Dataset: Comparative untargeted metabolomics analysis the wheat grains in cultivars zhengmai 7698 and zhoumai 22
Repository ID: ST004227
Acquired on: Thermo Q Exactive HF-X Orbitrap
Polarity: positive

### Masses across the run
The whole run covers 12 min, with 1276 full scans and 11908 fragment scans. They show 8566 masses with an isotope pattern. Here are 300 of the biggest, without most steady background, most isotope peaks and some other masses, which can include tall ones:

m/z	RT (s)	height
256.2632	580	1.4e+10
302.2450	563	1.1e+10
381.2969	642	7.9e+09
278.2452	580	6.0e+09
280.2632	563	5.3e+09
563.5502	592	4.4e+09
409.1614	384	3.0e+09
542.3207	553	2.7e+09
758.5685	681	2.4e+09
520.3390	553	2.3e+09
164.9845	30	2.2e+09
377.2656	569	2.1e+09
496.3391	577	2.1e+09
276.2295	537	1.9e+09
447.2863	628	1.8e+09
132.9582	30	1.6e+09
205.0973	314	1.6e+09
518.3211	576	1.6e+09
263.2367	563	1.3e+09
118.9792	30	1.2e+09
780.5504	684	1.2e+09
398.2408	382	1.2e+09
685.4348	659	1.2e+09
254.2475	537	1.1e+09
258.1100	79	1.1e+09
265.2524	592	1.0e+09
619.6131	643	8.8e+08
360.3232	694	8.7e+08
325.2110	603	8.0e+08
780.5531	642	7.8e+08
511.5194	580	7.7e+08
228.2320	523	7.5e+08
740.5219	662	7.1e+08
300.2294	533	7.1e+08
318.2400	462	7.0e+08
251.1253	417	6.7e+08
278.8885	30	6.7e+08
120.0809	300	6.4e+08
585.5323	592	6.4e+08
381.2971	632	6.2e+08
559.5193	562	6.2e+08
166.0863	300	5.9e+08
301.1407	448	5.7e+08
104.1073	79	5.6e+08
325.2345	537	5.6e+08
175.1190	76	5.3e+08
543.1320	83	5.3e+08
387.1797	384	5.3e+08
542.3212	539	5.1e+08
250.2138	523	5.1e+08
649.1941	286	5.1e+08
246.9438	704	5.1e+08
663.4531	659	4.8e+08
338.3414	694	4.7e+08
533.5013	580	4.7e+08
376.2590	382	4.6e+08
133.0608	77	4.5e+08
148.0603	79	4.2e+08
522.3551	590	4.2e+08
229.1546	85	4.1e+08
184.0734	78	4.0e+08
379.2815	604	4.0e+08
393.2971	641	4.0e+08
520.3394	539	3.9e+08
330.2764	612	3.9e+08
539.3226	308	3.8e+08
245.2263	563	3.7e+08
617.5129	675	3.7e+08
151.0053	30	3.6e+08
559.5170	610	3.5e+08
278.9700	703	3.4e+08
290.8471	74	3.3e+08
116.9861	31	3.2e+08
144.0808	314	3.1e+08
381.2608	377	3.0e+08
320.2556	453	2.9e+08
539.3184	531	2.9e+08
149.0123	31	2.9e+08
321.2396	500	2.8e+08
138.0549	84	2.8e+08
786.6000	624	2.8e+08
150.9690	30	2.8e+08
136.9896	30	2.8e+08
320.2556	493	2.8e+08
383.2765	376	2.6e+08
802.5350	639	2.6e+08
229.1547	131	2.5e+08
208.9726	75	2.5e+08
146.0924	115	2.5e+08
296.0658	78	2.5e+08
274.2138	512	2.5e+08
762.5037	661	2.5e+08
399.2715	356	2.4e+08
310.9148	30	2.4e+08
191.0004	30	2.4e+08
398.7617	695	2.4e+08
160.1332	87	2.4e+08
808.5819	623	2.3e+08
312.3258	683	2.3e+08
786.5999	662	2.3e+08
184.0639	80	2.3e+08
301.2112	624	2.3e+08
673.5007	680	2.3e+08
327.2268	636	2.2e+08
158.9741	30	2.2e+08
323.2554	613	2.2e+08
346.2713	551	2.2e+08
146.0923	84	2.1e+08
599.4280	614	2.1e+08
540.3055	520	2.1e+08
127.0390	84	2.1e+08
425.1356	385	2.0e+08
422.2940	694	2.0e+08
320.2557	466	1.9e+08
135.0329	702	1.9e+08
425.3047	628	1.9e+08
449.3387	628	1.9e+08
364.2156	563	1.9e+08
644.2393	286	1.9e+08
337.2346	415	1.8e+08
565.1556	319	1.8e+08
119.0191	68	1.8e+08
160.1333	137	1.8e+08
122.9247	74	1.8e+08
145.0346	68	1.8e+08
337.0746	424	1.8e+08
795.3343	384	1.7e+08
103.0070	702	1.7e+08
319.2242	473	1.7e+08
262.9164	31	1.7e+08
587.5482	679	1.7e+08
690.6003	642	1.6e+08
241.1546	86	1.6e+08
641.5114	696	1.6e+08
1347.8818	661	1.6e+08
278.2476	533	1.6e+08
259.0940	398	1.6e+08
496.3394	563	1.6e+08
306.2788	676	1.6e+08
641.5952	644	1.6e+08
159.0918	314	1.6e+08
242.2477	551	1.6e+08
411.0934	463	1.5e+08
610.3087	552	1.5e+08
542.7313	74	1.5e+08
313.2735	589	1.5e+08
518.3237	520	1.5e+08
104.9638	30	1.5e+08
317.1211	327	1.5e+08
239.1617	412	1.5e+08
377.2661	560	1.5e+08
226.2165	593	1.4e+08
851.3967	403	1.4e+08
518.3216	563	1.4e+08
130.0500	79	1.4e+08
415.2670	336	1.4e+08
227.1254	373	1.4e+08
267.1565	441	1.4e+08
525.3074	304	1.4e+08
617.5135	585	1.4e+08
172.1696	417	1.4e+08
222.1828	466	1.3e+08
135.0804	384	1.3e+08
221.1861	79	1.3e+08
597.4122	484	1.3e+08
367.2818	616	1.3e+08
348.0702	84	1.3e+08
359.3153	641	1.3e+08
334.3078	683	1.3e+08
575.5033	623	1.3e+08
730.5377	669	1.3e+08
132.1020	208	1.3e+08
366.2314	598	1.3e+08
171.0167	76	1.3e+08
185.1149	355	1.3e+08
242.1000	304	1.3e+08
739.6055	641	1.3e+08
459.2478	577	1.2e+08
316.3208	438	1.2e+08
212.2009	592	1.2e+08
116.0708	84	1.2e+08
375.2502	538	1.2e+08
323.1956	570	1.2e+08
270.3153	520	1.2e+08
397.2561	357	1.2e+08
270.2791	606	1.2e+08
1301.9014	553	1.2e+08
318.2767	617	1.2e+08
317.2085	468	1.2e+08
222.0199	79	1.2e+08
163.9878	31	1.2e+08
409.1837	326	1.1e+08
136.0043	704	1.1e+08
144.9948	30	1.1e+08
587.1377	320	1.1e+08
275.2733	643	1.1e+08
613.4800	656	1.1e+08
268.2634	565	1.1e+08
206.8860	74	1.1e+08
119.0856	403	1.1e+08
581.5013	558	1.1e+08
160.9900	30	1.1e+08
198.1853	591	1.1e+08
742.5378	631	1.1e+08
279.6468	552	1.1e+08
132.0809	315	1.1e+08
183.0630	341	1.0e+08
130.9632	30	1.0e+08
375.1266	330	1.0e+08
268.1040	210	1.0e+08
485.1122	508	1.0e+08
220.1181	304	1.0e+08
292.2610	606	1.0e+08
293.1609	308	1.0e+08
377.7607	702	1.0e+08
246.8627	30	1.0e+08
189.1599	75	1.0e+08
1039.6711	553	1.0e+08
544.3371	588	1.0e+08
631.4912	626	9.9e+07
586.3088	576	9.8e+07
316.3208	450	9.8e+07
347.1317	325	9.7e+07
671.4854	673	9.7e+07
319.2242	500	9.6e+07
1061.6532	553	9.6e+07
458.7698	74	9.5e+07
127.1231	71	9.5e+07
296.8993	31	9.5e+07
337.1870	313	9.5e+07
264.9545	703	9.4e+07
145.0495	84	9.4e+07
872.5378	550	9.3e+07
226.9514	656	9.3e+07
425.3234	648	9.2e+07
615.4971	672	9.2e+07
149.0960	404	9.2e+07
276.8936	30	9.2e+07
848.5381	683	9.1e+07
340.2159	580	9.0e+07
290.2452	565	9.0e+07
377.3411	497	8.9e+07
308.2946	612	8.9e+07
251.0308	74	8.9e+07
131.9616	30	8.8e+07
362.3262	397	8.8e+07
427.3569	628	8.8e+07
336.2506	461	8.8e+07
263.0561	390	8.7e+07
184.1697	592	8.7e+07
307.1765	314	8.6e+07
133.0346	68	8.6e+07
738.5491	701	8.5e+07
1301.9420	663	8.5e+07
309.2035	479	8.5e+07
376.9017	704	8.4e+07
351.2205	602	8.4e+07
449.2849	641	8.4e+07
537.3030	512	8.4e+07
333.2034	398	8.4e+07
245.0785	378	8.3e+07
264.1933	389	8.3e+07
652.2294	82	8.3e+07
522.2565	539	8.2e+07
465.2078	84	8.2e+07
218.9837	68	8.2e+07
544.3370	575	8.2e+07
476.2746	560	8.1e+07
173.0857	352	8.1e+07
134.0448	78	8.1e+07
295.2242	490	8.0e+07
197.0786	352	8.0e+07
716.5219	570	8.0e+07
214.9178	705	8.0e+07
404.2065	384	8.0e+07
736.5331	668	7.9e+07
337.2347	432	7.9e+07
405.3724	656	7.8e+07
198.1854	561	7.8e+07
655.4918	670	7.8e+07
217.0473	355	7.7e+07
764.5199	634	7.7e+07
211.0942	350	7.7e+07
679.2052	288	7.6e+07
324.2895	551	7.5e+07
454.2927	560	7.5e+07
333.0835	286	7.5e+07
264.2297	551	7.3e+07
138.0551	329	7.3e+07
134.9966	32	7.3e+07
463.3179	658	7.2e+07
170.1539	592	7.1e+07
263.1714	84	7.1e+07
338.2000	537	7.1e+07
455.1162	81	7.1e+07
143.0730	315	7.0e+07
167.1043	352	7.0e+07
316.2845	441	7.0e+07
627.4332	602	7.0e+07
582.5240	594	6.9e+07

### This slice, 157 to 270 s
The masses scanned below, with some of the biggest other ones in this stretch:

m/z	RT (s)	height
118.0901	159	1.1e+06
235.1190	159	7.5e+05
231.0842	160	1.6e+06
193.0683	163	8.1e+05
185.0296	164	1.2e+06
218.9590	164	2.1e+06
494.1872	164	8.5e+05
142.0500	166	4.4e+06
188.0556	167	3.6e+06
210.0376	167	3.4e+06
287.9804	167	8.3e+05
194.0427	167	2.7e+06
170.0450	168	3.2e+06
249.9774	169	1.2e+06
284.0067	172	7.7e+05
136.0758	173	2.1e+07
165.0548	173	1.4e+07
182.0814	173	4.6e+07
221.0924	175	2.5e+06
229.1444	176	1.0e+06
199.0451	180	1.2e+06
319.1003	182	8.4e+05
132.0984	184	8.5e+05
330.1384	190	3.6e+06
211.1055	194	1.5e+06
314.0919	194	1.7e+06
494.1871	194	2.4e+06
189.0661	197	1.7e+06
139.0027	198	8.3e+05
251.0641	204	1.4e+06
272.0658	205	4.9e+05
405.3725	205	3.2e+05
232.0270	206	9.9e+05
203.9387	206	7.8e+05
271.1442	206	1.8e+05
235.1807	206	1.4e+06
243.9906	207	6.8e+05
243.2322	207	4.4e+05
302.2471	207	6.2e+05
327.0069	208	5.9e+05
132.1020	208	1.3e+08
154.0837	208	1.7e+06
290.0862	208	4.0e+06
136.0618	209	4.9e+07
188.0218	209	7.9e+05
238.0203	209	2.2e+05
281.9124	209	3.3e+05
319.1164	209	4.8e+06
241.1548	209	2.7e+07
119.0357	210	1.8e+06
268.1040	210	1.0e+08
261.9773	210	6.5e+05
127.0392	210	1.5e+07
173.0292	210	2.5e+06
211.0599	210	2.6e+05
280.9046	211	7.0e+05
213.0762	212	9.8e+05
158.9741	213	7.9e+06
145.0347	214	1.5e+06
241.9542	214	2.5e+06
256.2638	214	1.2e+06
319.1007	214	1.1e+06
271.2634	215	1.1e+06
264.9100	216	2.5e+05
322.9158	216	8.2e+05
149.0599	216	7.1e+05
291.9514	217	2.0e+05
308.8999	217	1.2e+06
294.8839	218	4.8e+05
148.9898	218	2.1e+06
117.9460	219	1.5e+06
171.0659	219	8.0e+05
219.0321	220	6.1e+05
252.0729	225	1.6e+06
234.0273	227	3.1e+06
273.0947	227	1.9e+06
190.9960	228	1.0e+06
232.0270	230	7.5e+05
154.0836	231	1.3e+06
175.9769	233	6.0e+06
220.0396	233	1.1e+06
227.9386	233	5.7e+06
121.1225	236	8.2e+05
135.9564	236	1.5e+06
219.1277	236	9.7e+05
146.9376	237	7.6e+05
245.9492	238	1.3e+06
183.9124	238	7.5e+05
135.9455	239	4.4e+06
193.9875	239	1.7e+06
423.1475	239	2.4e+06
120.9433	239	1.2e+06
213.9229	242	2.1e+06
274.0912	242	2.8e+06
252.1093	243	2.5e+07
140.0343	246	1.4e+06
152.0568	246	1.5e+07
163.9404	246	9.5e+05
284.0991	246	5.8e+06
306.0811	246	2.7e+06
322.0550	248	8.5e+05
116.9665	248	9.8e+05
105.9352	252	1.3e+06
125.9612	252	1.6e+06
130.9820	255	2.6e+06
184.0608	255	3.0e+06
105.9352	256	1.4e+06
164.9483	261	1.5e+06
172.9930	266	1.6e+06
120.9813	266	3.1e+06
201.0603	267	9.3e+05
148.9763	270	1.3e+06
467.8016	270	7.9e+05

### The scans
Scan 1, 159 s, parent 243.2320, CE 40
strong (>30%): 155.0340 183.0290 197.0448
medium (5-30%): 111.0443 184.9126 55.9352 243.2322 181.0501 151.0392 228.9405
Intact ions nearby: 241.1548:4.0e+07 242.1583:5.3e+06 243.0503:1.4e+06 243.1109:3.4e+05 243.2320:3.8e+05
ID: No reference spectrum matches. Formula: undetermined. The spectrum may be mixed.

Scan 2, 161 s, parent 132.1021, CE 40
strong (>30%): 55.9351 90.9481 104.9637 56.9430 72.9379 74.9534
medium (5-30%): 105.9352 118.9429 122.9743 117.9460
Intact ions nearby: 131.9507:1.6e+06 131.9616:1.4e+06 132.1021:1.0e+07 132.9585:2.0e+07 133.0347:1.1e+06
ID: Reads as inorganic or metal-containing ion. (p = 0.80)

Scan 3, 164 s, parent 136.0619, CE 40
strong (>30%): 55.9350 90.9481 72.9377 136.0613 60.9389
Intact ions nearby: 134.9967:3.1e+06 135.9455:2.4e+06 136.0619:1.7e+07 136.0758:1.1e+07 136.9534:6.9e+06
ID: Best ion formula, uncertain: C5H6N5+. Possibly formed in the source. Much of the strong signal is not assigned to this ion. The spectrum may be mixed.

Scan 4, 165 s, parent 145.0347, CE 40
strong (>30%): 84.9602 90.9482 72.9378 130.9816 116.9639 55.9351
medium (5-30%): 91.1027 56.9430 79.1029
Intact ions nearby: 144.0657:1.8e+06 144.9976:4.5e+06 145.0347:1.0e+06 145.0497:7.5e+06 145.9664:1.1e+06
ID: Reads as inorganic or metal-containing ion. (p = 0.80) The spectrum may be mixed.

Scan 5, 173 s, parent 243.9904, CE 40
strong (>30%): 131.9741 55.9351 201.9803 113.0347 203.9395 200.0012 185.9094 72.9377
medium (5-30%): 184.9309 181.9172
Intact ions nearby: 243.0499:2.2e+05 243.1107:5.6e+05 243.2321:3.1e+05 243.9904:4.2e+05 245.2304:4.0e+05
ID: Reads as inorganic or metal-containing ion. (p = 0.80)

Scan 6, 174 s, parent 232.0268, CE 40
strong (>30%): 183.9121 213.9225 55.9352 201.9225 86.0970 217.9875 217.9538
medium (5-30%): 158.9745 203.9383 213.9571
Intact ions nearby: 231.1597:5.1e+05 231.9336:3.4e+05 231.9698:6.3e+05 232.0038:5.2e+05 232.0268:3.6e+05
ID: Reads as inorganic or metal-containing ion. (p = 0.80) The spectrum may be mixed.

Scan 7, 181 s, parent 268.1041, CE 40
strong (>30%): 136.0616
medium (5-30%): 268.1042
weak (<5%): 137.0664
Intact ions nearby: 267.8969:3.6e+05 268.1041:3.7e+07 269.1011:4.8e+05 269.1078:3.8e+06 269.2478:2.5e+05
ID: Likely Adenosine, Nc1ncnc2c1ncn2C1OC(CO)C(O)C1O (C10H13N5O4, [M+H]+). (p = 0.75).
Ranked candidates for C10H13N5O4 [M+H]+:
  Adenosine, Nc1ncnc2c1ncn2C1OC(CO)C(O)C1O (75%)
  other (25%)
Peak assignments:
  136.0616: C5H6N5+ protonated adenine
  268.1042: C10H14N5O4+ (precursor)

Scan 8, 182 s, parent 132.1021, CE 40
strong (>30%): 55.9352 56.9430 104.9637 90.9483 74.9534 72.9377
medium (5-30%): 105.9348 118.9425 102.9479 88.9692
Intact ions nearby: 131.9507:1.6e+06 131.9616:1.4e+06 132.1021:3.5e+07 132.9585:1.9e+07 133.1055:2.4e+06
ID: Reads as inorganic or metal-containing ion. (p = 0.80)

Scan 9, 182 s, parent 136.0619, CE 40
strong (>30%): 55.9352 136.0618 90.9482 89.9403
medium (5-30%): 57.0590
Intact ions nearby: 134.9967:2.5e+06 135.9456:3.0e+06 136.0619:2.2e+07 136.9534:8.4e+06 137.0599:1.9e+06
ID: Appears at about the same time as scan 7, which has this ion among its fragments, so it may be a piece formed before the scan. From this scan alone: Best ion formula, uncertain: C5H6N5+. Possibly formed in the source. Much of the strong signal is not assigned to this ion.

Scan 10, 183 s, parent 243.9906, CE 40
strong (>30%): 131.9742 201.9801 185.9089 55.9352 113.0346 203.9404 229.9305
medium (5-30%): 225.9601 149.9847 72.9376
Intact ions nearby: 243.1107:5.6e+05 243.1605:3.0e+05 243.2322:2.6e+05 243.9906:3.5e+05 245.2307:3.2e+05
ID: Reads as inorganic or metal-containing ion. (p = 0.80)

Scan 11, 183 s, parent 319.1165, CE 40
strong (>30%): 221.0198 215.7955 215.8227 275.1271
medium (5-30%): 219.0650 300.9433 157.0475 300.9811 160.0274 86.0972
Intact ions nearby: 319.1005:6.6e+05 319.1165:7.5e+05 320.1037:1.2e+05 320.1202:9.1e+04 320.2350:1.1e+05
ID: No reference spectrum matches. Formula: undetermined. Mass differences fit CO2 to 275.1271. Small ions: 86.0972 C5H12N+. Often a marker: 86.0972 (leucine or isoleucine immonium); isomers are possible.

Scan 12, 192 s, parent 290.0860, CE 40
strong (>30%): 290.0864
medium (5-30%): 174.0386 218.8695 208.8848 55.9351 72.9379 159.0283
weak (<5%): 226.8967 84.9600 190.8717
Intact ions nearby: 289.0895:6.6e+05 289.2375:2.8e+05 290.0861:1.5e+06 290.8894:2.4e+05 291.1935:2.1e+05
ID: Appears at about the same time as scan 7, and together they fit one molecule, C10H13N5O4, as [M+H]+ there and [M+Na]+ here. The ion is then C10H13N5NaO4+.

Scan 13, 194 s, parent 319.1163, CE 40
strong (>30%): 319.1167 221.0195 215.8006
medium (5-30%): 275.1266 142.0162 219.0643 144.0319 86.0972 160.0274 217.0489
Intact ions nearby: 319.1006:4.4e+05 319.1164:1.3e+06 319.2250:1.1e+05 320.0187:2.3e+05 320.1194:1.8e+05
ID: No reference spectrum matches. Formula: undetermined. Mass differences fit CO2 to 275.1266. Small ions: 86.0972 C5H12N+. Often a marker: 86.0972 (leucine or isoleucine immonium); isomers are possible.

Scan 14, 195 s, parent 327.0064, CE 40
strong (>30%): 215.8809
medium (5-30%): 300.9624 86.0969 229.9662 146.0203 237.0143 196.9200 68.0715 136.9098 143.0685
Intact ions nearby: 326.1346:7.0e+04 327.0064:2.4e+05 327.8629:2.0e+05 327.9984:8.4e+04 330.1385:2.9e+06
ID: Reads as inorganic or metal-containing ion. (p = 0.65)

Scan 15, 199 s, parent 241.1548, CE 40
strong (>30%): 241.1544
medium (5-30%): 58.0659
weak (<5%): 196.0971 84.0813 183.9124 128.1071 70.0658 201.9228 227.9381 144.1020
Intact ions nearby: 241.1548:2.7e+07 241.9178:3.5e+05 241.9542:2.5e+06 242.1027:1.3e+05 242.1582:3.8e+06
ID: The ion is C12H21N2O3+. (p = 1.00). Likely class: Carboxylic acids and derivatives.
Peak assignments:
  58.0659: C3H8N+ (loss of C9H13NO3)
  70.0658: C4H8N+ (loss of C8H13NO3)
  84.0813: C5H10N+ (loss of C7H11NO3)
  128.1071: C7H14NO+ (loss of C5H7NO2)
  144.1020: C7H14NO2+ (loss of C5H7NO)
  196.0971: C10H14NO3+ (loss of C2H7N)
  241.1544: C12H21N2O3+ (precursor)

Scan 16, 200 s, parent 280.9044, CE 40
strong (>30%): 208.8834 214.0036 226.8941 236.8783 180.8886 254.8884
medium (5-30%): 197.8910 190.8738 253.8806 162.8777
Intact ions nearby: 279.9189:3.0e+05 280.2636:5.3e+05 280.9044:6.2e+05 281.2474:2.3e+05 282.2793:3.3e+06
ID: Reads as inorganic or metal-containing ion. (p = 0.80) The spectrum may be mixed.

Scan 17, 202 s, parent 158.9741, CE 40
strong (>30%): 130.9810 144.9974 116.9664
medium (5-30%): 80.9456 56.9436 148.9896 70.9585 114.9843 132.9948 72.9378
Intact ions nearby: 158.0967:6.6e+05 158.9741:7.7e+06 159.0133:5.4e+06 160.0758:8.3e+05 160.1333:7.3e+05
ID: Reads as inorganic or metal-containing ion. (p = 0.80)

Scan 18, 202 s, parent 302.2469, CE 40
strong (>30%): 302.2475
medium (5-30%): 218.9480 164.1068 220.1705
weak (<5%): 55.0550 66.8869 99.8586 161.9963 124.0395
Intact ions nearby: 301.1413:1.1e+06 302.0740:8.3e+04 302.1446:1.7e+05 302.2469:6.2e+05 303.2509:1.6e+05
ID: The ion is C20H32NO+. This scan alone may not settle the call.

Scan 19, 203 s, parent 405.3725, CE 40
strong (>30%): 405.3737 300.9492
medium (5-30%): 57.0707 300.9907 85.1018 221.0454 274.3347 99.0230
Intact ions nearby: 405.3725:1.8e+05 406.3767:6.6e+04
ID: Best ion formula, uncertain: C27H49O2+. This scan alone may not settle the call.

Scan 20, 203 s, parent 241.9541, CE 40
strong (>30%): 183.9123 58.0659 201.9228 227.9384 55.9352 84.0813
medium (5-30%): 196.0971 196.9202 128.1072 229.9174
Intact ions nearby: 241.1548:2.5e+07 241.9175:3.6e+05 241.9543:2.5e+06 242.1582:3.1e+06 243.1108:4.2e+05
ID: Probably not a sample metabolite as such: iron adduct ion, FeC4H10O6S+. (p = 0.90) The spectrum may be mixed.

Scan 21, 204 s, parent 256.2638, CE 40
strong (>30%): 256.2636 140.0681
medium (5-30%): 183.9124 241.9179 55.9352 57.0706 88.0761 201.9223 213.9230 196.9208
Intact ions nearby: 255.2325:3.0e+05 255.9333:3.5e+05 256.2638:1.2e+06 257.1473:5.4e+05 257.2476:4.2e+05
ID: Ion C16H34NO+, likely [M+H]+ of C16H33NO; structure open.

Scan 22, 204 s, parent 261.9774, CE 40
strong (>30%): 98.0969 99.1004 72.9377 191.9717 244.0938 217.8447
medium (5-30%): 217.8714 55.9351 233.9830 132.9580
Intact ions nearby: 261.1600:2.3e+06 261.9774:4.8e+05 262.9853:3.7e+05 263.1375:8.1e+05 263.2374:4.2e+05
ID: Reads as inorganic or metal-containing ion. (p = 0.80) The spectrum may be mixed.

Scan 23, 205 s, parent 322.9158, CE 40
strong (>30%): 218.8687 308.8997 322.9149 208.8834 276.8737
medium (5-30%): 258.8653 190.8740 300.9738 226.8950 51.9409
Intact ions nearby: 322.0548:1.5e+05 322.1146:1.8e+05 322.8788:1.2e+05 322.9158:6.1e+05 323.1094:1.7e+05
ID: Reads as inorganic or metal-containing ion. (p = 0.80)

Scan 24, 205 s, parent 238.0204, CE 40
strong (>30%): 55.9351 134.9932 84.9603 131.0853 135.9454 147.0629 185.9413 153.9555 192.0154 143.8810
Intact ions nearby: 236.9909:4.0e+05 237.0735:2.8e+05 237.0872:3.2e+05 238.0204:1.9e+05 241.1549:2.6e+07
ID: Reads as inorganic or metal-containing ion. (p = 0.65) The spectrum may be mixed.

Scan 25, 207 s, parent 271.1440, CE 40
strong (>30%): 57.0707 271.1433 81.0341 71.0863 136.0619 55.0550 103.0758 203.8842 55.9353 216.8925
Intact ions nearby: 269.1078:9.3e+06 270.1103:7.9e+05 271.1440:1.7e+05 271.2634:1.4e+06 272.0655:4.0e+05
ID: Best ion formula, uncertain: C16H19N2O2+. This spectrum alone may not be enough to confirm it. The spectrum may be mixed.

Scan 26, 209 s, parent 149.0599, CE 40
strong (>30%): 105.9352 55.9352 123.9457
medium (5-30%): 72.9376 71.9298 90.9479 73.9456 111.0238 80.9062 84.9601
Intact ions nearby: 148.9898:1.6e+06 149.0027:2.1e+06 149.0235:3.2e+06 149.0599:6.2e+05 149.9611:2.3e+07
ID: Reads as inorganic or metal-containing ion. (p = 0.80) The spectrum may be mixed.

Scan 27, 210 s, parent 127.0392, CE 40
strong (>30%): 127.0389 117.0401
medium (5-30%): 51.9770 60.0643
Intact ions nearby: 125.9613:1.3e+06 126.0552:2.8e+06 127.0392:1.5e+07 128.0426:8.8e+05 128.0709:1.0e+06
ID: Best ion formula, uncertain: C6H7O3+.

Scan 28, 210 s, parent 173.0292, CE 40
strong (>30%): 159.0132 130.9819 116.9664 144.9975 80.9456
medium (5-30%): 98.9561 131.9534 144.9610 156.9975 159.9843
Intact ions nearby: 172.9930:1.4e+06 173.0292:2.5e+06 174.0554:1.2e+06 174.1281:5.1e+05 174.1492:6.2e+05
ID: Probably not a sample metabolite as such: magnesium adduct ion, MgC4H6N4ONa+. (p = 0.83) The spectrum may be mixed.

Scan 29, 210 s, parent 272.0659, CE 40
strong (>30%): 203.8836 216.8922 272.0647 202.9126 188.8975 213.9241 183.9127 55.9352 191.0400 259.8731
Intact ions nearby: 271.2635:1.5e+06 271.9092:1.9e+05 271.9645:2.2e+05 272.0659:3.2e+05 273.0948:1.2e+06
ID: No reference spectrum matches. Formula: undetermined. The spectrum may be mixed.

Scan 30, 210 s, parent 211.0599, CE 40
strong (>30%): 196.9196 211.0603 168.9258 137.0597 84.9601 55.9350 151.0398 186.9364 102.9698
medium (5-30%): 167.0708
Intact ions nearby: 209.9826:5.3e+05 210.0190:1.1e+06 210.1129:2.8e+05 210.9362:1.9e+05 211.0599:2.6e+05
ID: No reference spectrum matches. Formula: undetermined. Mass differences fit C2H4O2 to 151.0398, C2H2O3 to 137.0597. The spectrum may be mixed.

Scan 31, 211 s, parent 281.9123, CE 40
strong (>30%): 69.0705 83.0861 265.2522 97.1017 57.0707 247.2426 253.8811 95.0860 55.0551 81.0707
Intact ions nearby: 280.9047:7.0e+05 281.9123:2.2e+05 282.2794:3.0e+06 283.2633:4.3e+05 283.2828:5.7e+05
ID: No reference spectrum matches. Formula: undetermined. Mass differences fit C2H4 to 253.8811. Small ions: 81.0707 C6H9+, 69.0705 C5H9+, 57.0707 C4H9+, 55.0551 C4H7+. The spectrum may be mixed.

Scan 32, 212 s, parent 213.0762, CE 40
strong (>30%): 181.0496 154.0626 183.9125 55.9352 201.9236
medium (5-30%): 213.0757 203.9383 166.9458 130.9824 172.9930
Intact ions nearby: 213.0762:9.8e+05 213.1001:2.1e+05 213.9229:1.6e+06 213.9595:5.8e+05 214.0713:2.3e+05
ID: Tentatively Methyl syringate, COC(=O)c1cc(OC)c(O)c(OC)c1 (C10H12O5, [M+H]+). Much of the strong signal is not assigned to this ion.

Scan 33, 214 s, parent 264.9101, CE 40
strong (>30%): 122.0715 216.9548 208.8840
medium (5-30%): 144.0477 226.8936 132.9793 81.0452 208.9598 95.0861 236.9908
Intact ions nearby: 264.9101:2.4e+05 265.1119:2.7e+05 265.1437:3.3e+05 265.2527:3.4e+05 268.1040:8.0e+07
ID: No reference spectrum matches. Formula: undetermined. The spectrum may be mixed.

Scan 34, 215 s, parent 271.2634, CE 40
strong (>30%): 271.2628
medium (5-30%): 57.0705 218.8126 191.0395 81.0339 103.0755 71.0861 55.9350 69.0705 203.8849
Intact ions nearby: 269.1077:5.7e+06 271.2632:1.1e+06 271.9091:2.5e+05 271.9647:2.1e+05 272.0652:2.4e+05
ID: Ion C17H35O2+, likely [M+H]+ of C17H34O2; structure open.

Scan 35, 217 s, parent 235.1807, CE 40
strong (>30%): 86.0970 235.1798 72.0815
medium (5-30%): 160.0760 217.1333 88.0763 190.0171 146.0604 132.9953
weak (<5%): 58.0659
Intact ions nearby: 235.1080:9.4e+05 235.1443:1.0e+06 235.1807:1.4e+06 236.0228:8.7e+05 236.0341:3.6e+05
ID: Ion C14H23N2O+, likely [M+H]+ of C14H22N2O; structure open. (p = 0.89) Likely class: Benzene and substituted derivatives. The spectrum may be mixed.
Peak assignments:
  58.0659: C3H8N+ (loss of C11H15NO)
  72.0815: C4H10N+ (loss of C10H13NO)
  86.0970: C5H12N+ (loss of C9H11NO)
  88.0763: C4H10NO+ (loss of C10H13N)
  235.1798: C14H23N2O+ (precursor)

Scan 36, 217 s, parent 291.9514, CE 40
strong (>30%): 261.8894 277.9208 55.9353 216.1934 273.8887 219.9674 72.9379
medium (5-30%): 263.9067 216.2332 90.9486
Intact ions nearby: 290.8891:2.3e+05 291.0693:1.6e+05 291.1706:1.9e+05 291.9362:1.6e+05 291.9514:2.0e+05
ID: Reads as inorganic or metal-containing ion. (p = 0.80) The spectrum may be mixed.

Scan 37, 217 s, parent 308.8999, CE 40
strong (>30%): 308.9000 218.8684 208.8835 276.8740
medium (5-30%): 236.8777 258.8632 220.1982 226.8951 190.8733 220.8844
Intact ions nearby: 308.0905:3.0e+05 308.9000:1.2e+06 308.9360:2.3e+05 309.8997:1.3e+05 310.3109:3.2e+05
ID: Reads as inorganic or metal-containing ion. (p = 0.80)

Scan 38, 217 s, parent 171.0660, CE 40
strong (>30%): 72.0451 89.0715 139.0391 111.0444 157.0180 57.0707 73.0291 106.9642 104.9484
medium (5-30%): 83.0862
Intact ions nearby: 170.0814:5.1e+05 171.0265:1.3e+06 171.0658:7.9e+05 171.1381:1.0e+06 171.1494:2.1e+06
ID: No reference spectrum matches. Formula: undetermined. Mass differences fit CH4O to 139.0391, C2H4O2 to 111.0444. Small ions: 111.0444 C6H7O2+, 89.0715 C3H9N2O+, 83.0862 C6H11+, 73.0291 C3H5O2+, 57.0707 C4H9+. The spectrum may be mixed.

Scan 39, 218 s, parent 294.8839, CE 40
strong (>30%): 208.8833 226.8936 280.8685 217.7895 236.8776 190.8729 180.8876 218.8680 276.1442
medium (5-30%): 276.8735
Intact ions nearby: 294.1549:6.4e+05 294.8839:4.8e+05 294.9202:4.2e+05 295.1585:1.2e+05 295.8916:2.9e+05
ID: Reads as inorganic or metal-containing ion. (p = 0.80) The spectrum may be mixed.

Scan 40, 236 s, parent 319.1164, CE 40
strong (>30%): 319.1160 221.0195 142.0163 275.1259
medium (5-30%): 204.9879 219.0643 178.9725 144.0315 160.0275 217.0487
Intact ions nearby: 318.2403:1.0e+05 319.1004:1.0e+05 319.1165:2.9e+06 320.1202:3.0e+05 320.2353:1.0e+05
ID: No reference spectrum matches. Formula: undetermined.

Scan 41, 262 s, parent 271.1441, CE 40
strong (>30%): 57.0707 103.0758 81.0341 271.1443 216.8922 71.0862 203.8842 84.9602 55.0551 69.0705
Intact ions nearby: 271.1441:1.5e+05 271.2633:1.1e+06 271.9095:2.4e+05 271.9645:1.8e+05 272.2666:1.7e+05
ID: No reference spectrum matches. Formula: undetermined. Small ions: 103.0758 C5H11O2+, 81.0341 C5H5O+, 71.0862 C5H11+, 69.0705 C5H9+, 57.0707 C4H9+, 55.0551 C4H7+. The spectrum may be mixed.

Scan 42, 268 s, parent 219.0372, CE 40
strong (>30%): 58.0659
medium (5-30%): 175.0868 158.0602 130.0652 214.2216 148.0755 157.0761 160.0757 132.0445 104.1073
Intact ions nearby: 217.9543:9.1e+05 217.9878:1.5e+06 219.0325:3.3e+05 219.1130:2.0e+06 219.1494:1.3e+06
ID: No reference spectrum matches. Formula: undetermined.

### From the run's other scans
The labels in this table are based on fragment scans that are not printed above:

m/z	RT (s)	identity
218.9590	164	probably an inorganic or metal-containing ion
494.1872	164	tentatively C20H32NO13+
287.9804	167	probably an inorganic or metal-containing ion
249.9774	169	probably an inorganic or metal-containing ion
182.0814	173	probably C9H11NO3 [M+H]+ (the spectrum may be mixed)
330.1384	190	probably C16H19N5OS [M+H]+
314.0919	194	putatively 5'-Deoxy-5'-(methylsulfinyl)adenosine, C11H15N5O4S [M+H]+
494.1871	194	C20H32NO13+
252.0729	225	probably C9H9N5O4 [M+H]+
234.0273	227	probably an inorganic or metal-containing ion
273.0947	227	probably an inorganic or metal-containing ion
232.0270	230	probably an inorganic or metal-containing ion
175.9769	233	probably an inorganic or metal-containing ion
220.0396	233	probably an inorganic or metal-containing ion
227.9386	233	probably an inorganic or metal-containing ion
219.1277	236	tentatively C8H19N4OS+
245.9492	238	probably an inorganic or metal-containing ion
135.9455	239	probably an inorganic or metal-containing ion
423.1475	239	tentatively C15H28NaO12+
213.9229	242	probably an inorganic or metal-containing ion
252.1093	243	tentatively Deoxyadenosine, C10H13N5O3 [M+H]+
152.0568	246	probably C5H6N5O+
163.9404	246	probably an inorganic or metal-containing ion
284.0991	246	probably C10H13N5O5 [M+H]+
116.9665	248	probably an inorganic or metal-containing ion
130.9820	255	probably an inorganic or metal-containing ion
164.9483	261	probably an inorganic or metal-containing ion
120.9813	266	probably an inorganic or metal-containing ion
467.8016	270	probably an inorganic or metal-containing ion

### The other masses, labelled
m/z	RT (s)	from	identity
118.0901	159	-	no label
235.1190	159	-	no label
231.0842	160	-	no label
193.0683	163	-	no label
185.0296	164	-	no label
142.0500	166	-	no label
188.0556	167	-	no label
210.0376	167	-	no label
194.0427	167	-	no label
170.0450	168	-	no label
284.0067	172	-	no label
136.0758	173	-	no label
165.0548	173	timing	probably [M+H-NH3]+ of the molecule that gives 182.0814 (C9H11NO3)
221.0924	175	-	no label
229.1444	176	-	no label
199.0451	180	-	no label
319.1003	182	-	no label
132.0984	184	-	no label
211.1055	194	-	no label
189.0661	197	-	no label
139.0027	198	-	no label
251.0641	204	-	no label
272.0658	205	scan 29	no label
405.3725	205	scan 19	tentatively C27H49O2+
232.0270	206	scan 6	probably an inorganic or metal-containing ion
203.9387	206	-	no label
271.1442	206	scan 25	tentatively C16H19N2O2+ (the spectrum may be mixed)
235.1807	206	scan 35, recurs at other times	probably C14H22N2O [M+H]+ (the spectrum may be mixed) (perhaps background, or a peak's tail)
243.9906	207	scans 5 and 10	probably an inorganic or metal-containing ion
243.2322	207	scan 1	no label
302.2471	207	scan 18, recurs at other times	probably C20H32NO+ (perhaps background, or a peak's tail)
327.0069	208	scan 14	probably an inorganic or metal-containing ion
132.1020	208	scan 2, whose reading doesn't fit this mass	no label
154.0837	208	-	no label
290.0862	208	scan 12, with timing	probably [M+Na]+ of the molecule that gives 268.1040 (likely Adenosine)
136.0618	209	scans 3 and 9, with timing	C5H6N5+, probably an in-source fragment of the molecule that gives 268.1040 (likely Adenosine)
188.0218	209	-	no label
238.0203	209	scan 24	probably an inorganic or metal-containing ion
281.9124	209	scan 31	no label
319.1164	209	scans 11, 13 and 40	no label
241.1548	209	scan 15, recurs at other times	C12H21N2O3+ (perhaps background, or a peak's tail)
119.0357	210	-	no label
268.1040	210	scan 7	likely Adenosine, C10H13N5O4 [M+H]+
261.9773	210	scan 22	probably an inorganic or metal-containing ion
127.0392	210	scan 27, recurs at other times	tentatively C6H7O3+ (perhaps background, or a peak's tail)
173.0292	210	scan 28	probably a magnesium adduct ion
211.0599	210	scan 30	no label
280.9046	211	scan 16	probably an inorganic or metal-containing ion
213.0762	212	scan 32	tentatively Methyl syringate, C10H12O5 [M+H]+ (the spectrum may be mixed)
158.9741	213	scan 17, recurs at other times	probably an inorganic or metal-containing ion (perhaps background, or a peak's tail)
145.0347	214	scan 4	probably an inorganic or metal-containing ion
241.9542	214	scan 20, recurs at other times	probably an iron adduct ion (perhaps background, or a peak's tail)
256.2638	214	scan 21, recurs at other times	probably C16H33NO [M+H]+ (perhaps background, or a peak's tail)
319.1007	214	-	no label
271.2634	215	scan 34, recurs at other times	probably C17H34O2 [M+H]+ (perhaps background, or a peak's tail)
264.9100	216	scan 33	no label
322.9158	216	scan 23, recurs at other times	probably an inorganic or metal-containing ion (perhaps background, or a peak's tail)
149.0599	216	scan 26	probably an inorganic or metal-containing ion
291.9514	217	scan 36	probably an inorganic or metal-containing ion
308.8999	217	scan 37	probably an inorganic or metal-containing ion
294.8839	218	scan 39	probably an inorganic or metal-containing ion
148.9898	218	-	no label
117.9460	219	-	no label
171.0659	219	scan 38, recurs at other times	no label (perhaps background, or a peak's tail)
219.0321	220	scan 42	no label
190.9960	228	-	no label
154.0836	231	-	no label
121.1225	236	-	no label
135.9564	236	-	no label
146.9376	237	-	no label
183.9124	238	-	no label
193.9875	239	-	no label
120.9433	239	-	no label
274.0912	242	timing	probably [M+Na]+ of the molecule that gives 252.1093 (tentatively Deoxyadenosine)
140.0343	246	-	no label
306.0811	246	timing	probably [M+Na]+ of the molecule that gives 284.0991 (C10H13N5O5)
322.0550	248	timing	probably [M+K]+ of the molecule that gives 284.0991 (C10H13N5O5)
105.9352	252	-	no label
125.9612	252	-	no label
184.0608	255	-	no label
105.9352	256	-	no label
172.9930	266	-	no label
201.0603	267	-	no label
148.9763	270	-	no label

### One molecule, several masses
- At 173 s, 2 masses probably come from one molecule, C9H11NO3: 182.0814 [M+H]+ and 165.0548 [M+H-NH3]+.
- At 210 s, 3 masses probably come from one molecule, likely Adenosine (C10H13N5O4): 268.1040 [M+H]+, 290.0862 [M+Na]+ and 136.0618 fragment.
- At 243 s, 2 masses probably come from one molecule, tentatively Deoxyadenosine (C10H13N5O3): 252.1093 [M+H]+ and 274.0912 [M+Na]+.
- At 246 s, 3 masses probably come from one molecule, C10H13N5O5: 284.0991 [M+H]+, 306.0811 [M+Na]+ and 322.0550 [M+K]+.